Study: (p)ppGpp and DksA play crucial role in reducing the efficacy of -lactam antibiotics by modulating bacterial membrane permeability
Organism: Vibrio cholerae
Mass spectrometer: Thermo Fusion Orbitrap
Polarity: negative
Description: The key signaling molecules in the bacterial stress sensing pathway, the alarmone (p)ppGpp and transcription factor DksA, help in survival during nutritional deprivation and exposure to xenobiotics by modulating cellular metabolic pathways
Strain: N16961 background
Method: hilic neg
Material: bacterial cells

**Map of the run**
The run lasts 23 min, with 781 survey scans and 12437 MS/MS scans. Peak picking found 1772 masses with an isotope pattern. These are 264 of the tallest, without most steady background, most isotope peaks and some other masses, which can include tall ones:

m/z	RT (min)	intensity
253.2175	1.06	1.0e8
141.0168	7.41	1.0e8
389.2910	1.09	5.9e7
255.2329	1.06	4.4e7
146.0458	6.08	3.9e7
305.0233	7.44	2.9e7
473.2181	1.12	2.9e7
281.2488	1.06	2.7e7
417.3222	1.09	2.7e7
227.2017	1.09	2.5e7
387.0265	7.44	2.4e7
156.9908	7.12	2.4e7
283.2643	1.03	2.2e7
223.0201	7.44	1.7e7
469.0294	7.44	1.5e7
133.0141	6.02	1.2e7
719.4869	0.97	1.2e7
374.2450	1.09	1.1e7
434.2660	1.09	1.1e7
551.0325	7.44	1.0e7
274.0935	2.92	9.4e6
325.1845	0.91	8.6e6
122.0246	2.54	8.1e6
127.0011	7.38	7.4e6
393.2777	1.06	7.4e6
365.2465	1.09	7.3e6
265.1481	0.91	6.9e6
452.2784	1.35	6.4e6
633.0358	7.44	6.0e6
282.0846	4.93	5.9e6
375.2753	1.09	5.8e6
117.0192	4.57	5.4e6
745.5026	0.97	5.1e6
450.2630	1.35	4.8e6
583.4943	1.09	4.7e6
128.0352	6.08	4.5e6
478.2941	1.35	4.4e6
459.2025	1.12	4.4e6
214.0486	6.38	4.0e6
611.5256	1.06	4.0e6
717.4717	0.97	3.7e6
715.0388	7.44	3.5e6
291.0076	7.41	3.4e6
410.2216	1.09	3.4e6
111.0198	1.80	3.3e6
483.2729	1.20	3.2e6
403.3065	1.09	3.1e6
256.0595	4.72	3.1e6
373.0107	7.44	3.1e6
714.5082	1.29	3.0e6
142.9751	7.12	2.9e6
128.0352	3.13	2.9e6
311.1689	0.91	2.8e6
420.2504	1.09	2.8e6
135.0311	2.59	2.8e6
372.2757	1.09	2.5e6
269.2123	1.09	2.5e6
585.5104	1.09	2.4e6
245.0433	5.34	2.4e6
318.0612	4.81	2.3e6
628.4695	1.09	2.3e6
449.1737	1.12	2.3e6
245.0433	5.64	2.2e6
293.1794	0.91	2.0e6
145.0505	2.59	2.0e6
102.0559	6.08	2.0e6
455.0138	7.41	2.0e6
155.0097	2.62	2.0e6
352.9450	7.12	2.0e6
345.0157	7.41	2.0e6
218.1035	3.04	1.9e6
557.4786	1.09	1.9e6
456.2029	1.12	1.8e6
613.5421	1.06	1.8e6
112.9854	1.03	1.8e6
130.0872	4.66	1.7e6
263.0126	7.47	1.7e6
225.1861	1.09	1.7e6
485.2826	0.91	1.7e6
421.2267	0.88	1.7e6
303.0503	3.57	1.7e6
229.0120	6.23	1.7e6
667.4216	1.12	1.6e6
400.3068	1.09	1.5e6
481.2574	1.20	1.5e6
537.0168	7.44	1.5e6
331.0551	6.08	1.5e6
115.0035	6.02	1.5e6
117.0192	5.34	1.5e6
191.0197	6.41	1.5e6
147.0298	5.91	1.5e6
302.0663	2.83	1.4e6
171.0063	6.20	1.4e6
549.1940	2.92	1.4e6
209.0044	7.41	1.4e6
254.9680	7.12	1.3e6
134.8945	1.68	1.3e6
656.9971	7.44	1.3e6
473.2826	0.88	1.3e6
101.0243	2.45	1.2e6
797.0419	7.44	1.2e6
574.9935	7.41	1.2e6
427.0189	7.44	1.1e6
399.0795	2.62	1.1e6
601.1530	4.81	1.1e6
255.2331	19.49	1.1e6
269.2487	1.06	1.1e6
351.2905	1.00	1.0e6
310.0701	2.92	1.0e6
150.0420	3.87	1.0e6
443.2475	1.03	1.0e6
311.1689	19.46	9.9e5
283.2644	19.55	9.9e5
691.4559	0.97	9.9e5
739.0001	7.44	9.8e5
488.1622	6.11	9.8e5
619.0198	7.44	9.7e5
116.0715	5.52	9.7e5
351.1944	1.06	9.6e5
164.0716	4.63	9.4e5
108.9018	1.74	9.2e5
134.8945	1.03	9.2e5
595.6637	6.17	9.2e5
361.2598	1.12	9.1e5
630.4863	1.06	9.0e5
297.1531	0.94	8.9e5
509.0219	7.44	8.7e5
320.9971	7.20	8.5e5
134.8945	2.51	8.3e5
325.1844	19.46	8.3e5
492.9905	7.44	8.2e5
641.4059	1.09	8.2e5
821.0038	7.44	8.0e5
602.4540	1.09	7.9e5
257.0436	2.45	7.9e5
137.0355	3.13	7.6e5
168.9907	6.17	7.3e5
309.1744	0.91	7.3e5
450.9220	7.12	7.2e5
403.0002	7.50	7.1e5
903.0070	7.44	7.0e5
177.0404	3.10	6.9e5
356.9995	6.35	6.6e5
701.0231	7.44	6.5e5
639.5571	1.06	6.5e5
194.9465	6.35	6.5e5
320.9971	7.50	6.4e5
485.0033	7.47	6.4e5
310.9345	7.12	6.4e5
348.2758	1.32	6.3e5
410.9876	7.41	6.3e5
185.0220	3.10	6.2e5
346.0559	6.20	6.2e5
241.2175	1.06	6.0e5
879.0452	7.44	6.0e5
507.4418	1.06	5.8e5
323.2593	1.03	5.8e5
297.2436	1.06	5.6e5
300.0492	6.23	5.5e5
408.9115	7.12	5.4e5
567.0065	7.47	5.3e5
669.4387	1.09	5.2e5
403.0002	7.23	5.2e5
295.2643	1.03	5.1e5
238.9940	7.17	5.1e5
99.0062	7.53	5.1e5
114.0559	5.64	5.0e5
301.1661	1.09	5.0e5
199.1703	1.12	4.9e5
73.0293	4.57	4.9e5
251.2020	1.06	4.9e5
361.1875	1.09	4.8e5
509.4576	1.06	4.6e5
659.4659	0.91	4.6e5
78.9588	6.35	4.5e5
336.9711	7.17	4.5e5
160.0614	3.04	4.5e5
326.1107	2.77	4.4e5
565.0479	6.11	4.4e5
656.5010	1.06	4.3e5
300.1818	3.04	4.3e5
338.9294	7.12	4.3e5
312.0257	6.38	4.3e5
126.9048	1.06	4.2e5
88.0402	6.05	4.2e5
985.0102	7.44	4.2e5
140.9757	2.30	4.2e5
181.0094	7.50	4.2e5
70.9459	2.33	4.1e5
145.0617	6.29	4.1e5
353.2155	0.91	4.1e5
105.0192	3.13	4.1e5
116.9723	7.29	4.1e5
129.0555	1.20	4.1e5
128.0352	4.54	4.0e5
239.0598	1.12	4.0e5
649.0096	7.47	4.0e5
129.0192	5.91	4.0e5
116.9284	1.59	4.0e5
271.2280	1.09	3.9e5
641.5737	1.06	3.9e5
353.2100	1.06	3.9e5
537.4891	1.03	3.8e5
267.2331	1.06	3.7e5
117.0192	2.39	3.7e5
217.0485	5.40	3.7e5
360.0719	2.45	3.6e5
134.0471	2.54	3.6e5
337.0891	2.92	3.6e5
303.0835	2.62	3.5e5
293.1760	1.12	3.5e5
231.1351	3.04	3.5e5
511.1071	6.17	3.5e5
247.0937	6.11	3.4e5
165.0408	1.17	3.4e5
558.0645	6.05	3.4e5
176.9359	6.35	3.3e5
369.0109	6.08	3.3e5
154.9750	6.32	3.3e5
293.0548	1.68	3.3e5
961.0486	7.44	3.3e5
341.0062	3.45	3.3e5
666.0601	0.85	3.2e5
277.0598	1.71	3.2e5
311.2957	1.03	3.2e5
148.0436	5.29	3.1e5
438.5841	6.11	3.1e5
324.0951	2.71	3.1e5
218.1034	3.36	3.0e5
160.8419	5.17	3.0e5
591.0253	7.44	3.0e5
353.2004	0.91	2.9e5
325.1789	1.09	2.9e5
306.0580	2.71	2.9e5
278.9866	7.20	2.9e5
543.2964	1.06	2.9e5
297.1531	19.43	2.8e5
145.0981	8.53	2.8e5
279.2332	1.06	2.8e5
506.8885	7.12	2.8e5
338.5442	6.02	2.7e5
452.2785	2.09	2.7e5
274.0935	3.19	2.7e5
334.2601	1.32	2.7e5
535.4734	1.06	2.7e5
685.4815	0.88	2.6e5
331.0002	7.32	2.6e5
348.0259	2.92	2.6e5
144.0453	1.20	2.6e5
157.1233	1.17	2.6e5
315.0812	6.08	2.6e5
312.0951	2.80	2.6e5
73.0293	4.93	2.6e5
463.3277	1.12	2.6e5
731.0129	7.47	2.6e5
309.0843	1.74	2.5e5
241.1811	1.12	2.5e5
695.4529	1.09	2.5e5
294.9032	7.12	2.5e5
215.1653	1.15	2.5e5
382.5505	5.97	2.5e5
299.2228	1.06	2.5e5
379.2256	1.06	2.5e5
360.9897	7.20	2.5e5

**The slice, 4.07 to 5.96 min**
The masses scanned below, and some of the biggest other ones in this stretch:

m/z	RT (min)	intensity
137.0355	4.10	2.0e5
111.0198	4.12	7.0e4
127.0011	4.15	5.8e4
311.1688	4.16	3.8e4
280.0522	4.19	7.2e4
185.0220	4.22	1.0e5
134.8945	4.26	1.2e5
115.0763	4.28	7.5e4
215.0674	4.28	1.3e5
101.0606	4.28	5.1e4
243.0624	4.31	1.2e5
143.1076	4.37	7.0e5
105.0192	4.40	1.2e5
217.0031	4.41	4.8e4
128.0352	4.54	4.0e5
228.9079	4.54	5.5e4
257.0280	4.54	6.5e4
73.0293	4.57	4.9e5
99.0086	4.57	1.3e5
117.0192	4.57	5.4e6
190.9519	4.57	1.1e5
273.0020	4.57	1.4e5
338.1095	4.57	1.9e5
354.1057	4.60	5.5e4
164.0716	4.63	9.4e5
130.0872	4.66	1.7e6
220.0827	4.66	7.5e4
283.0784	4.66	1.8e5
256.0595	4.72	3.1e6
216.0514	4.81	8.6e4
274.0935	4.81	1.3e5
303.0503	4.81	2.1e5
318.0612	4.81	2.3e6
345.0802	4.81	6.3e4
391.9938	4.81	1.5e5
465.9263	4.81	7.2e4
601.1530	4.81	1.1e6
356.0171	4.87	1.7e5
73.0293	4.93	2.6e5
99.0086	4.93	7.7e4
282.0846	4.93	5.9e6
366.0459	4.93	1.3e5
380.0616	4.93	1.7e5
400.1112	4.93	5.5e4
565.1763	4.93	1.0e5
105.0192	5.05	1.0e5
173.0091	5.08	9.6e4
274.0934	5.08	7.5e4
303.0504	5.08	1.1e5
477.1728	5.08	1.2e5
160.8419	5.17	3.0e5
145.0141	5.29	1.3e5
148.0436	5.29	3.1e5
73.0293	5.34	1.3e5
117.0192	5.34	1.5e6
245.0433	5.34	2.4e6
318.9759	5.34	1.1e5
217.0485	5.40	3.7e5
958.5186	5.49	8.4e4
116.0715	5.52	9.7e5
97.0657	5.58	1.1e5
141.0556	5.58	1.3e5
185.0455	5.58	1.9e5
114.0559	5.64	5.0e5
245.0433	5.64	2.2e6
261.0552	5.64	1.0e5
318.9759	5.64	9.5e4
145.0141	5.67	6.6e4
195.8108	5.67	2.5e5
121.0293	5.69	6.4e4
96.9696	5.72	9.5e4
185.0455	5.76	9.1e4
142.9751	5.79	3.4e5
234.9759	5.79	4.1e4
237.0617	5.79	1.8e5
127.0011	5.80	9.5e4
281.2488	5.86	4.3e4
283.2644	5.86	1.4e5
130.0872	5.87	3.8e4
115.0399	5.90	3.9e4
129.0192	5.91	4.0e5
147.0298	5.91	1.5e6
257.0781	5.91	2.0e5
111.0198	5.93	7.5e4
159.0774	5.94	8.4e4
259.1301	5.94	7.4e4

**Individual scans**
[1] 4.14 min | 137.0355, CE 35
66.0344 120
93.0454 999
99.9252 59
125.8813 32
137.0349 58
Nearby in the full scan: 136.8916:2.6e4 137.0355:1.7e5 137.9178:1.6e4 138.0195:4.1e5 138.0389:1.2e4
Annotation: Ion C6H5N2O2-, likely [M-H]- of C6H6N2O2; structure open. Estimated probability 0.98.
Chance of each structure for C6H6N2O2 [M-H]-:
- Urocanic acid, O=C(O)C=Cc1cnc[nH]1 (26%)
- 2-aminonicotinic acid, Nc1ncccc1C(=O)O (8%)
- 6-aminonicotinic acid, Nc1ccc(C(=O)O)cn1 (3%)
- not listed (63%)
Annotated peaks:
- 66.0344: C4H4N- (loss of C2HNO2)
- 93.0454: C5H5N2- (loss of CO2)
- 137.0349: C6H5N2O2- (precursor)

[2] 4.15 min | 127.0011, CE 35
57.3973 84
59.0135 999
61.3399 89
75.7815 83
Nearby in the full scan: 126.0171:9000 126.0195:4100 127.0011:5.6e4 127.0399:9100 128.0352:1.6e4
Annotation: Ion C3H4NaO4-, likely [M+Na-2H]- of C3H6O4; structure open. This ion alone may not settle the call. Estimated probability 0.84.
Annotated peaks:
- 59.0135: C2H3O2- (loss of CHNaO2)

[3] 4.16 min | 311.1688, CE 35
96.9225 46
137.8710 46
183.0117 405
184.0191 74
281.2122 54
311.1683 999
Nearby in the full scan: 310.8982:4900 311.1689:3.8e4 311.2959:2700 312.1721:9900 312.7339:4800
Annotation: Ion C17H27O3S-, likely [M-H]- of C17H28O3S; structure open. Estimated probability 0.83. Likely class: Benzene and substituted derivatives.
Chance of each structure for C17H28O3S [M-H]-:
- 4-undecan-3-ylbenzenesulfonic acid, CCCCCCCCC(CC)c1ccc(S(=O)(=O)O)cc1 (26%)
- C11-LAS, CCCCCCC(CCCC)c1ccc(S(=O)(=O)O)cc1 (14%)
- 4-undecylbenzenesulfonic acid, CCCCCCCCCCCc1ccc(S(=O)(=O)O)cc1 (13%)
- 4-undecan-2-ylbenzenesulfonic acid, CCCCCCCCCC(C)c1ccc(S(=O)(=O)O)cc1 (5%)
- not listed (42%)
Annotated peaks:
- 183.0117: C8H7O3S-
- 184.0191: C8H8O3S-•
- 311.1683: C17H27O3S- (precursor)

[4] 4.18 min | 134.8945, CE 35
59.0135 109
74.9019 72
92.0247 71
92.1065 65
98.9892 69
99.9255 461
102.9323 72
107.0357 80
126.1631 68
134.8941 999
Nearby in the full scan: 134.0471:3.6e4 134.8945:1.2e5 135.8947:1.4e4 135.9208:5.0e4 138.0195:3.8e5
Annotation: No formula scored well. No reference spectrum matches.

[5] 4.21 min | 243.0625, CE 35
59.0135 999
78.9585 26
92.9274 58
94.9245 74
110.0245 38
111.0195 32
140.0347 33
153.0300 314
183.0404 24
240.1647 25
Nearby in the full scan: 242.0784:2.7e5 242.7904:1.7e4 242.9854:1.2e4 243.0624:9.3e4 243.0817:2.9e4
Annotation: [M-H]- of C9H12N2O6; best candidate, uncertain: Pseudouridine, O=c1[nH]cc(C2OC(CO)C(O)C2O)c(=O)[nH]1. Estimated probability 0.60.
Chance of each structure for C9H12N2O6 [M-H]-:
- Pseudouridine, O=c1[nH]cc(C2OC(CO)C(O)C2O)c(=O)[nH]1 (60%)
- O=c1cc(C2OC(CO)C(O)C2O)[nH]c(=O)[nH]1 (4%)
- not listed (36%)
Annotated peaks:
- 59.0135: C2H3O2-
- 153.0300: C6H5N2O3- (loss of C3H6O3)

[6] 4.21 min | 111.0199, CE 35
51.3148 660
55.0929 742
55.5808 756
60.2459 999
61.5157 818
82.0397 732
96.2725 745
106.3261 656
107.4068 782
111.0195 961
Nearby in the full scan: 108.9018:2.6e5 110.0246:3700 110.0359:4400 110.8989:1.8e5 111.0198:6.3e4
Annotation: Best ion formula, uncertain: C4H3N2O2-. Possibly formed in the source. Some main peaks are unassigned, so the spectrum may be mixed. The spectrum may be mixed.

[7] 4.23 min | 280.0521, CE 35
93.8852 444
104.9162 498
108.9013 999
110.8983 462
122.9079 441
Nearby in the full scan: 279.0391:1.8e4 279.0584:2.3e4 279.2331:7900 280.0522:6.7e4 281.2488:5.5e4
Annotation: Reads as inorganic or metal-containing ion. Estimated probability 0.65.

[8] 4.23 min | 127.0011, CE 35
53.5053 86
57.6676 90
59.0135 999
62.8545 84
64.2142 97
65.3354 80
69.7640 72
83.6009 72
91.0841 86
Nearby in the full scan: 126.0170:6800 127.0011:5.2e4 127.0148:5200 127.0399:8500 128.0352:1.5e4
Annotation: Ion C3H4NaO4-, likely [M+Na-2H]- of C3H6O4; structure open. This ion alone may not settle the call. Estimated probability 0.80.
Annotated peaks:
- 59.0135: C2H3O2- (loss of CHNaO2)

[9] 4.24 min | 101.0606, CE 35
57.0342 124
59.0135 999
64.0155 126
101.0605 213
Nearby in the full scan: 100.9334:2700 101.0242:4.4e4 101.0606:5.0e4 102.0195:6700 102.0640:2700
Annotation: Ion C5H9O2-, likely [M-H]- of C5H10O2; structure open. Estimated probability 0.79.
Annotated peaks:
- 57.0342: C3H5O- (loss of C2H4O)
- 59.0135: C2H3O2- (loss of C3H6)
- 101.0605: C5H9O2- (precursor)

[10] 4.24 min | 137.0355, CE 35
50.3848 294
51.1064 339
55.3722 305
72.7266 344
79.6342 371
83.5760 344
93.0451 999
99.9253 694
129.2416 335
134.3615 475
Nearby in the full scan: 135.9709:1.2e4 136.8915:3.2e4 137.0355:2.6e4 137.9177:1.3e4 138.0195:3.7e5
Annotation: Ion formula C6H5N2O2-; adduct and structure open. This scan alone may not settle the call. Some main peaks are unassigned, so the spectrum may be mixed. The spectrum may be mixed.

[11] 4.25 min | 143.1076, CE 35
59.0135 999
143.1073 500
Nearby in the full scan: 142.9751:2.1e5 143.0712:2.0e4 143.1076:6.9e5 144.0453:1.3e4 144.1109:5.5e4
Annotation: Ion C8H15O2-, likely [M-H]- of C8H16O2; structure open. This scan alone may not settle the call. Estimated probability 0.77.
Chance of each structure for C8H16O2 [M-H]-:
- Hexyl acetate, CCCCCCOC(C)=O (22%)
- not listed (78%)
Annotated peaks:
- 59.0135: C2H3O2- (loss of C6H12)
- 143.1073: C8H15O2- (precursor)

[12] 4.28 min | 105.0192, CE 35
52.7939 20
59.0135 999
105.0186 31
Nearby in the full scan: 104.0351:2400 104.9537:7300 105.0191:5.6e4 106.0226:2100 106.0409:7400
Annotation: Ion formula C3H5O4-; adduct and structure open. This scan alone may not settle the call. Estimated probability 0.98.
Annotated peaks:
- 59.0135: C2H3O2- (loss of CH2O2)
- 105.0186: C3H5O4- (precursor)

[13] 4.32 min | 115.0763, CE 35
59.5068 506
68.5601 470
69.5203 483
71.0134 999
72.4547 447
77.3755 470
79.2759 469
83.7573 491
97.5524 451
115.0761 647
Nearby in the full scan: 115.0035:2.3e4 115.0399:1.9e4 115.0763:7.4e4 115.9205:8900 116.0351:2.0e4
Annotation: Ion formula C6H11O2-; adduct and structure open. This scan alone may not settle the call. Some main peaks are unassigned, so the spectrum may be mixed.

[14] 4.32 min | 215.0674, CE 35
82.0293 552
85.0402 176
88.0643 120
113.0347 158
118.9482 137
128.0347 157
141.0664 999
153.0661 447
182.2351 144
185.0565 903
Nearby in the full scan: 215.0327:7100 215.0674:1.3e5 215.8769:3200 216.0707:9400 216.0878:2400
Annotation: [M-H]- of C8H12N2O5; a weak lead is O=C1CCC(C(=O)NC(CO)C(=O)O)N1 or something close to it. Estimated probability 0.56.
Annotated peaks:
- 82.0293: C4H4NO-
- 85.0402: C3H5N2O-
- 113.0347: C4H5N2O2-
- 128.0347: C5H6NO3- (loss of C3H5NO2)
- 141.0664: C6H9N2O2- (loss of C2H2O3)
- 153.0661: C7H9N2O2- (loss of CH2O3)
- 185.0565: C7H9N2O4- (loss of CH2O)

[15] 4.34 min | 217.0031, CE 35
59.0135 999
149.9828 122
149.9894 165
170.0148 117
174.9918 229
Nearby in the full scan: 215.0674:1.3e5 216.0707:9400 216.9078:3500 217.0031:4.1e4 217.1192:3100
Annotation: Mass differences fit C2H2O to 174.9918. No formula scored well. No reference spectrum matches.

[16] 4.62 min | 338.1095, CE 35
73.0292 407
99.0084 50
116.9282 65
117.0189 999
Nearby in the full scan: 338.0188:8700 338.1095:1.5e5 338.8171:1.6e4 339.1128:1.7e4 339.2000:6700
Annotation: Best ion formula, uncertain: C12H20NO10-. Estimated probability 0.58.
Annotated peaks:
- 73.0292: C3H5O2-
- 99.0084: C4H3O3-
- 117.0189: C4H5O4-

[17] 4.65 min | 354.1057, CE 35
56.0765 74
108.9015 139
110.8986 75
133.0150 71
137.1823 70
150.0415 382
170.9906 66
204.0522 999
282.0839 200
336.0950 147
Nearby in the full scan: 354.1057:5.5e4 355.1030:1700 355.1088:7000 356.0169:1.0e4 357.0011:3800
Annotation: Ion C13H16N5O7-, likely [M-H]- of C13H17N5O7; structure open. Estimated probability 0.95.
Chance of each structure for C13H17N5O7 [M-H]-:
- CC1(O)Nc2nc3c(ncn3C3OC(CO)C(O)C3O)c(=O)n2C1O (12%)
- CC(=O)C(O)Nc1nc2c(ncn2C2OC(CO)C(O)C2O)c(=O)[nH]1 (in silico) (6%)
- CC1(O)C(O)Nc2nc3c(ncn3C3OC(CO)C(O)C3O)c(=O)n21 (3%)
- not listed (79%)
Annotated peaks:
- 150.0415: C5H4N5O-
- 204.0522: C8H6N5O2-
- 282.0839: C10H12N5O5- (loss of C3H4O2)

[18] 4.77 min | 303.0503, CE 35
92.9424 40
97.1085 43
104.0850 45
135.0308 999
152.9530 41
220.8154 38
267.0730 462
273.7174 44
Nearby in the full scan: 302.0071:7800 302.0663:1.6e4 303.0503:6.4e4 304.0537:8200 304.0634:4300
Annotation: Ion formula C10H12ClN4O5-; adduct and structure open. Estimated probability 0.96.
Annotated peaks:
- 135.0308: C5H3N4O-
- 267.0730: C10H11N4O5- (loss of HCl)

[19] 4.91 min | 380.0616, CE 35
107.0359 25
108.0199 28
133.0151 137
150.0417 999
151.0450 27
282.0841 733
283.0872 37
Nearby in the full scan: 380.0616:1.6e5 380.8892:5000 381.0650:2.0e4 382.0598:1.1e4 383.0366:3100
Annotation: Formula C10H16N5O9P ([M-H]-), rings plus double bonds: 6. No structure assigned.
Annotated peaks:
- 150.0417: C5H4N5O-
- 282.0841: C10H12N5O5- (loss of H3PO4)

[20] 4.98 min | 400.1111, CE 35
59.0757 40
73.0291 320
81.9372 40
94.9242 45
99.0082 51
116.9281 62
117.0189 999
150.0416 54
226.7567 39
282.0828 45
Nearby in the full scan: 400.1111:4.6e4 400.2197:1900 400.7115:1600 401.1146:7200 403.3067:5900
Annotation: Best formula C14H19N5O9 as [M-H]-; not identified further.
Annotated peaks:
- 73.0291: C3H5O2-
- 99.0082: C4H3O3-
- 117.0189: C4H5O4-
- 150.0416: C5H4N5O-

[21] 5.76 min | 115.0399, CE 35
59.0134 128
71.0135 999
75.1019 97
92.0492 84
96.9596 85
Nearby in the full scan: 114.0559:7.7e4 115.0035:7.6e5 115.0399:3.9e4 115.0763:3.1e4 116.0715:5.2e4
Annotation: Ion C5H7O3-, likely [M-H]- of C5H8O3; structure open. Estimated probability 0.85. The spectrum may be mixed.
Chance of each structure for C5H8O3 [M-H]-:
- Hydroxyethyl acrylate, C=CC(=O)OCCO (25%)
- 2-Oxopentanoic acid, CCCC(=O)C(=O)O (6%)
- not listed (69%)
Annotated peaks:
- 59.0134: C2H3O2- (loss of C3H4O)
- 71.0135: C3H3O2- (loss of C2H4O)

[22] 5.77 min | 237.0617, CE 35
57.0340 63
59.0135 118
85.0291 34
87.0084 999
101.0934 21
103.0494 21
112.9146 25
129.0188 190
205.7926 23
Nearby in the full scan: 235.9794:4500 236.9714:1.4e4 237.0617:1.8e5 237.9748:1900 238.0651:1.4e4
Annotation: [M-H]- of C8H14O8; best candidate, uncertain: O=C(O)C(=O)CC(O)C(O)C(O)C(O)CO. Estimated probability 0.52.
Chance of each structure for C8H14O8 [M-H]-:
- O=C(O)C(=O)CC(O)C(O)C(O)C(O)CO (52%)
- 3-Deoxy-manno-oct-2-ulosonic acid, O=C(O)C1(O)CC(O)C(O)C(C(O)CO)O1 (26%)
- not listed (22%)
Annotated peaks:
- 57.0340: C3H5O-
- 59.0135: C2H3O2-
- 87.0084: C3H3O3-
- 129.0188: C5H5O4-

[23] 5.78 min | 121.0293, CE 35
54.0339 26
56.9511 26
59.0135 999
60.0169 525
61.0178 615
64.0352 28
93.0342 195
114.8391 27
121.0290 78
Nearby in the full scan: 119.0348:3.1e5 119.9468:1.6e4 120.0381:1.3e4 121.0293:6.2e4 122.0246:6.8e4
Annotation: Ion C7H5O2-, likely [M-H]- of C7H6O2; structure open.

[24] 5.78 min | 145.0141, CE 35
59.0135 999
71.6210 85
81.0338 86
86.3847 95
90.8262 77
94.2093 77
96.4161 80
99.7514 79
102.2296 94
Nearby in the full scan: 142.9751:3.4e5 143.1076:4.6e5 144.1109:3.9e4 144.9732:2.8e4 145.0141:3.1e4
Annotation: Ion formula C5H5O5-; adduct and structure open. This scan alone may not settle the call. Estimated probability 0.98. The spectrum may be mixed.
Annotated peaks:
- 59.0135: C2H3O2- (loss of C3H2O3)

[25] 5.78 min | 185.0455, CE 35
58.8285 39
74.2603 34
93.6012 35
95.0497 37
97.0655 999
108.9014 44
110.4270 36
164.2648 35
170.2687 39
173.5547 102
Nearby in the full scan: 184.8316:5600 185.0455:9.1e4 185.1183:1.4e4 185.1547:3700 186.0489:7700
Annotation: Ion C8H9O5-, likely [M-H]- of C8H10O5; structure open. Estimated probability 0.97.
Chance of each structure for C8H10O5 [M-H]-:
- 3-(2-hydroxy-4-methyl-5-oxo-2H-furan-3-yl)propanoic acid, CC1=C(CCC(=O)O)C(O)OC1=O (10%)
- not listed (90%)
Annotated peaks:
- 97.0655: C6H9O- (loss of C2O4)

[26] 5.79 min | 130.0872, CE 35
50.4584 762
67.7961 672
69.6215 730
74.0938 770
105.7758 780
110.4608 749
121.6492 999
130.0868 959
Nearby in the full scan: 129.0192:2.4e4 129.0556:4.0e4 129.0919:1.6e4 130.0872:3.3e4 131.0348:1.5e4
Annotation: Best ion formula, uncertain: C6H12NO2-. This scan alone may not settle the call. Some main peaks are unassigned, so the spectrum may be mixed.

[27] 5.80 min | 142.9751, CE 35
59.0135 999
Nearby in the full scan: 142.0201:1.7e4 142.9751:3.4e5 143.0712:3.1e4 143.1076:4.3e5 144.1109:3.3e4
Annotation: Best ion formula, uncertain: C2H4ClO5-. This ion alone may not settle the call. Estimated probability 0.84. The spectrum may be mixed.

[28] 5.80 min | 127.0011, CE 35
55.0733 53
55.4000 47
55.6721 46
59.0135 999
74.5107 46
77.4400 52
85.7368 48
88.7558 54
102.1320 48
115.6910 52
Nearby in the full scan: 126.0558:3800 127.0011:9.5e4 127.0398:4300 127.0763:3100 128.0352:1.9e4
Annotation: Likely Glyceric acid, O=C(O)C(O)CO (C3H6O4, [M+Na-2H]-). This ion alone may not settle the call. Estimated probability 0.70.
Annotated peaks:
- 59.0135: C2H3O2- acetate or sugar cross-ring ion

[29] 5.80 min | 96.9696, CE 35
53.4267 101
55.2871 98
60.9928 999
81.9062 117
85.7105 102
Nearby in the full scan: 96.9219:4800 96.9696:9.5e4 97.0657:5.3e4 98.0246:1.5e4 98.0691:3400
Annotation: Best ion formula, uncertain: CH2ClO3-. This scan alone may not settle the call. Estimated probability 0.88.
Annotated peaks:
- 60.9928: CHO3- (loss of HCl)

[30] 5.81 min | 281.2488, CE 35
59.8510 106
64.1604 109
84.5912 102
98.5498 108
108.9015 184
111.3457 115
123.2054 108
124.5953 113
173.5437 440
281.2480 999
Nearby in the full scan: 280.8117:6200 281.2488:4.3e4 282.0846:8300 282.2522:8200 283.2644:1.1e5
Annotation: Best ion formula, uncertain: C18H33O2-. This scan alone may not settle the call. Some main peaks are unassigned, so the spectrum may be mixed.

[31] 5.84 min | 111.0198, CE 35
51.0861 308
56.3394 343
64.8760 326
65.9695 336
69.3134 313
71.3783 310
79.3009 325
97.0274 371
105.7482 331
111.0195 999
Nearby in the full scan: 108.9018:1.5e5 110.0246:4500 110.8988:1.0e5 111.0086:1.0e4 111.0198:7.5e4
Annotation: Reads as inorganic or metal-containing ion. This scan alone may not settle the call. Estimated probability 0.78. The spectrum may be mixed.

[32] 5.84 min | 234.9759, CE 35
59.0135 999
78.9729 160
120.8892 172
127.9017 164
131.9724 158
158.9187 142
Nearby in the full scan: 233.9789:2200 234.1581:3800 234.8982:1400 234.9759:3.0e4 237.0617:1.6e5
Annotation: Reads as inorganic or metal-containing ion. Estimated probability 0.65.

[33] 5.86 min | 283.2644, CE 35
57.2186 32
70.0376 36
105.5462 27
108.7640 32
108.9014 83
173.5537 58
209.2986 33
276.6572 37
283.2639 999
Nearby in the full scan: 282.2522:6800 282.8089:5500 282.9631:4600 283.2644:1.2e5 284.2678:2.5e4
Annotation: Best ion formula, uncertain: C18H35O2-. This scan alone may not settle the call.

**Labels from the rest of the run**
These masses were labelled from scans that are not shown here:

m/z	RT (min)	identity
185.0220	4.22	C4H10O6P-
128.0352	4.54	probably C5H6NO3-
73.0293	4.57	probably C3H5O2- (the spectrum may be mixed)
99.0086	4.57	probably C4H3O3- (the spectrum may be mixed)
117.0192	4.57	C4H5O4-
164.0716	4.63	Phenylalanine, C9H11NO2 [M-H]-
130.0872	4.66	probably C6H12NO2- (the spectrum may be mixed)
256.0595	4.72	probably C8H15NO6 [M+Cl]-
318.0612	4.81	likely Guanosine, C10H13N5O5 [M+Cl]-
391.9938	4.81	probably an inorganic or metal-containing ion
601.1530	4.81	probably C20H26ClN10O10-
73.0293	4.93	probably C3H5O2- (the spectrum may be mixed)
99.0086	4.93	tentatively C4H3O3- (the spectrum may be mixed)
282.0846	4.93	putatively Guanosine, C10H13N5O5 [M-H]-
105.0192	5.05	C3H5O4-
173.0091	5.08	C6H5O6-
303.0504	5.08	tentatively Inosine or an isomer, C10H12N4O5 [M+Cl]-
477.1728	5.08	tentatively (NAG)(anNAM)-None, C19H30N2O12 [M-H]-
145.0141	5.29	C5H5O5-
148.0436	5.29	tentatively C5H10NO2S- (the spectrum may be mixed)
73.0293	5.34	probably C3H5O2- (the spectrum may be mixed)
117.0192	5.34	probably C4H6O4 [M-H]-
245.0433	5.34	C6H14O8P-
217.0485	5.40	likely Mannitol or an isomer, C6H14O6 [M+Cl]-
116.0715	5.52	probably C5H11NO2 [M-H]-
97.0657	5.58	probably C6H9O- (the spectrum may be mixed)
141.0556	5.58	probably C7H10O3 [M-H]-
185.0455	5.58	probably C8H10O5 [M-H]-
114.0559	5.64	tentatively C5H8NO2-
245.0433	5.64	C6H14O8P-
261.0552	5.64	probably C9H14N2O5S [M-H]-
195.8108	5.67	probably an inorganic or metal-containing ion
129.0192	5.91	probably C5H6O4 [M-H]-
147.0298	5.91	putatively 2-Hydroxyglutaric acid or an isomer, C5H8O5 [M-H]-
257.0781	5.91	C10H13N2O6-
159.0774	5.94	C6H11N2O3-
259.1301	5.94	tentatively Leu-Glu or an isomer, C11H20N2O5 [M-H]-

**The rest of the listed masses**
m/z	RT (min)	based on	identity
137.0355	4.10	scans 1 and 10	probably C6H6N2O2 [M-H]-
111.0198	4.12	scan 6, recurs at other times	tentatively C4H3N2O2- (the spectrum may be mixed) (perhaps background, or a peak's tail)
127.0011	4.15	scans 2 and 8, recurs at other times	probably C3H6O4 [M+Na-2H]- (perhaps background, or a peak's tail)
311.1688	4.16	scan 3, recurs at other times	probably C17H28O3S [M-H]- (perhaps background, or a peak's tail)
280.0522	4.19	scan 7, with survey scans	probably an isotope peak of 278.0551
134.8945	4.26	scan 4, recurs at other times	not assigned (perhaps background, or a peak's tail)
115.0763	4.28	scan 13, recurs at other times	probably C6H11O2- (the spectrum may be mixed) (perhaps background, or a peak's tail)
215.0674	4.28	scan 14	tentatively O=C1CCC(C(=O)NC(CO)C(=O)O)N1 or an isomer, C8H12N2O5 [M-H]-
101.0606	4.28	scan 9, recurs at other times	probably C5H10O2 [M-H]- (perhaps background, or a peak's tail)
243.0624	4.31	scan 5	tentatively Pseudouridine, C9H12N2O6 [M-H]-
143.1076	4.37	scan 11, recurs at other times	probably C8H16O2 [M-H]- (perhaps background, or a peak's tail)
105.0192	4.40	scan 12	probably C3H5O4-
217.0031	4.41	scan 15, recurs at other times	not assigned (perhaps background, or a peak's tail)
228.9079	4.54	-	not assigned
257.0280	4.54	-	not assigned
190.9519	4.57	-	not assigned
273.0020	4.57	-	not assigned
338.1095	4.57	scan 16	tentatively C12H20NO10-
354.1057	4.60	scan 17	probably C13H17N5O7 [M-H]-
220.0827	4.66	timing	probably [M-H]- of the molecule that gives 256.0595 (C8H15NO6)
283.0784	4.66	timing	probably [M+NO3]- of the molecule that gives 256.0595 (C8H15NO6)
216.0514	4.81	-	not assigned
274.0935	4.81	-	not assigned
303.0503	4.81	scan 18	C10H12ClN4O5-
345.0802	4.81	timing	probably [M+NO3]- of the molecule that gives 318.0612 (likely Guanosine)
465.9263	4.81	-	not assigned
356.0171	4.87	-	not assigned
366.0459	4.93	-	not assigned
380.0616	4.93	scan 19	probably C10H16N5O9P [M-H]-
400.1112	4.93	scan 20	probably C14H19N5O9 [M-H]-
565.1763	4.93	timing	probably [2M-H]- of the molecule that gives 282.0846 (putatively Guanosine)
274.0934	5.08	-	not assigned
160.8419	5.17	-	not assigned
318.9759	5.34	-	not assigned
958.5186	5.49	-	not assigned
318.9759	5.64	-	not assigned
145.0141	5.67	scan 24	probably C5H5O5- (the spectrum may be mixed)
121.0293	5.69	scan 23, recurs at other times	probably C7H6O2 [M-H]- (perhaps background, or a peak's tail)
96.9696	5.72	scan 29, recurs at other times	tentatively CH2ClO3- (perhaps background, or a peak's tail)
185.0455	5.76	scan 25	probably C8H10O5 [M-H]-
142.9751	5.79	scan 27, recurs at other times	tentatively C2H4ClO5- (the spectrum may be mixed) (perhaps background, or a peak's tail)
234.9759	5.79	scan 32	probably an inorganic or metal-containing ion
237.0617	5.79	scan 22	tentatively O=C(O)C(=O)CC(O)C(O)C(O)C(O)CO, C8H14O8 [M-H]-
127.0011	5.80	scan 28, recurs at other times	likely Glyceric acid, C3H6O4 [M+Na-2H]- (perhaps background, or a peak's tail)
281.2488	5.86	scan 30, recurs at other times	tentatively C18H33O2- (the spectrum may be mixed) (perhaps background, or a peak's tail)
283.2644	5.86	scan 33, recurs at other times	tentatively C18H35O2- (perhaps background, or a peak's tail)
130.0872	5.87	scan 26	tentatively C6H12NO2- (the spectrum may be mixed)
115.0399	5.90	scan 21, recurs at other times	probably C5H8O3 [M-H]- (the spectrum may be mixed) (perhaps background, or a peak's tail)
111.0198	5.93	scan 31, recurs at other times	probably an inorganic or metal-containing ion (perhaps background, or a peak's tail)

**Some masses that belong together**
- At 4.72 min, 3 masses probably come from one molecule, C8H15NO6: 256.0595 [M+Cl]-, 220.0827 [M-H]- and 283.0784 [M+NO3]-.
- At 4.81 min, 2 masses probably come from one molecule, likely Guanosine (C10H13N5O5): 318.0612 [M+Cl]- and 345.0802 [M+NO3]-.
- At 4.93 min, 2 masses probably come from one molecule, putatively Guanosine (C10H13N5O5): 282.0846 [M-H]- and 565.1763 [2M-H]-.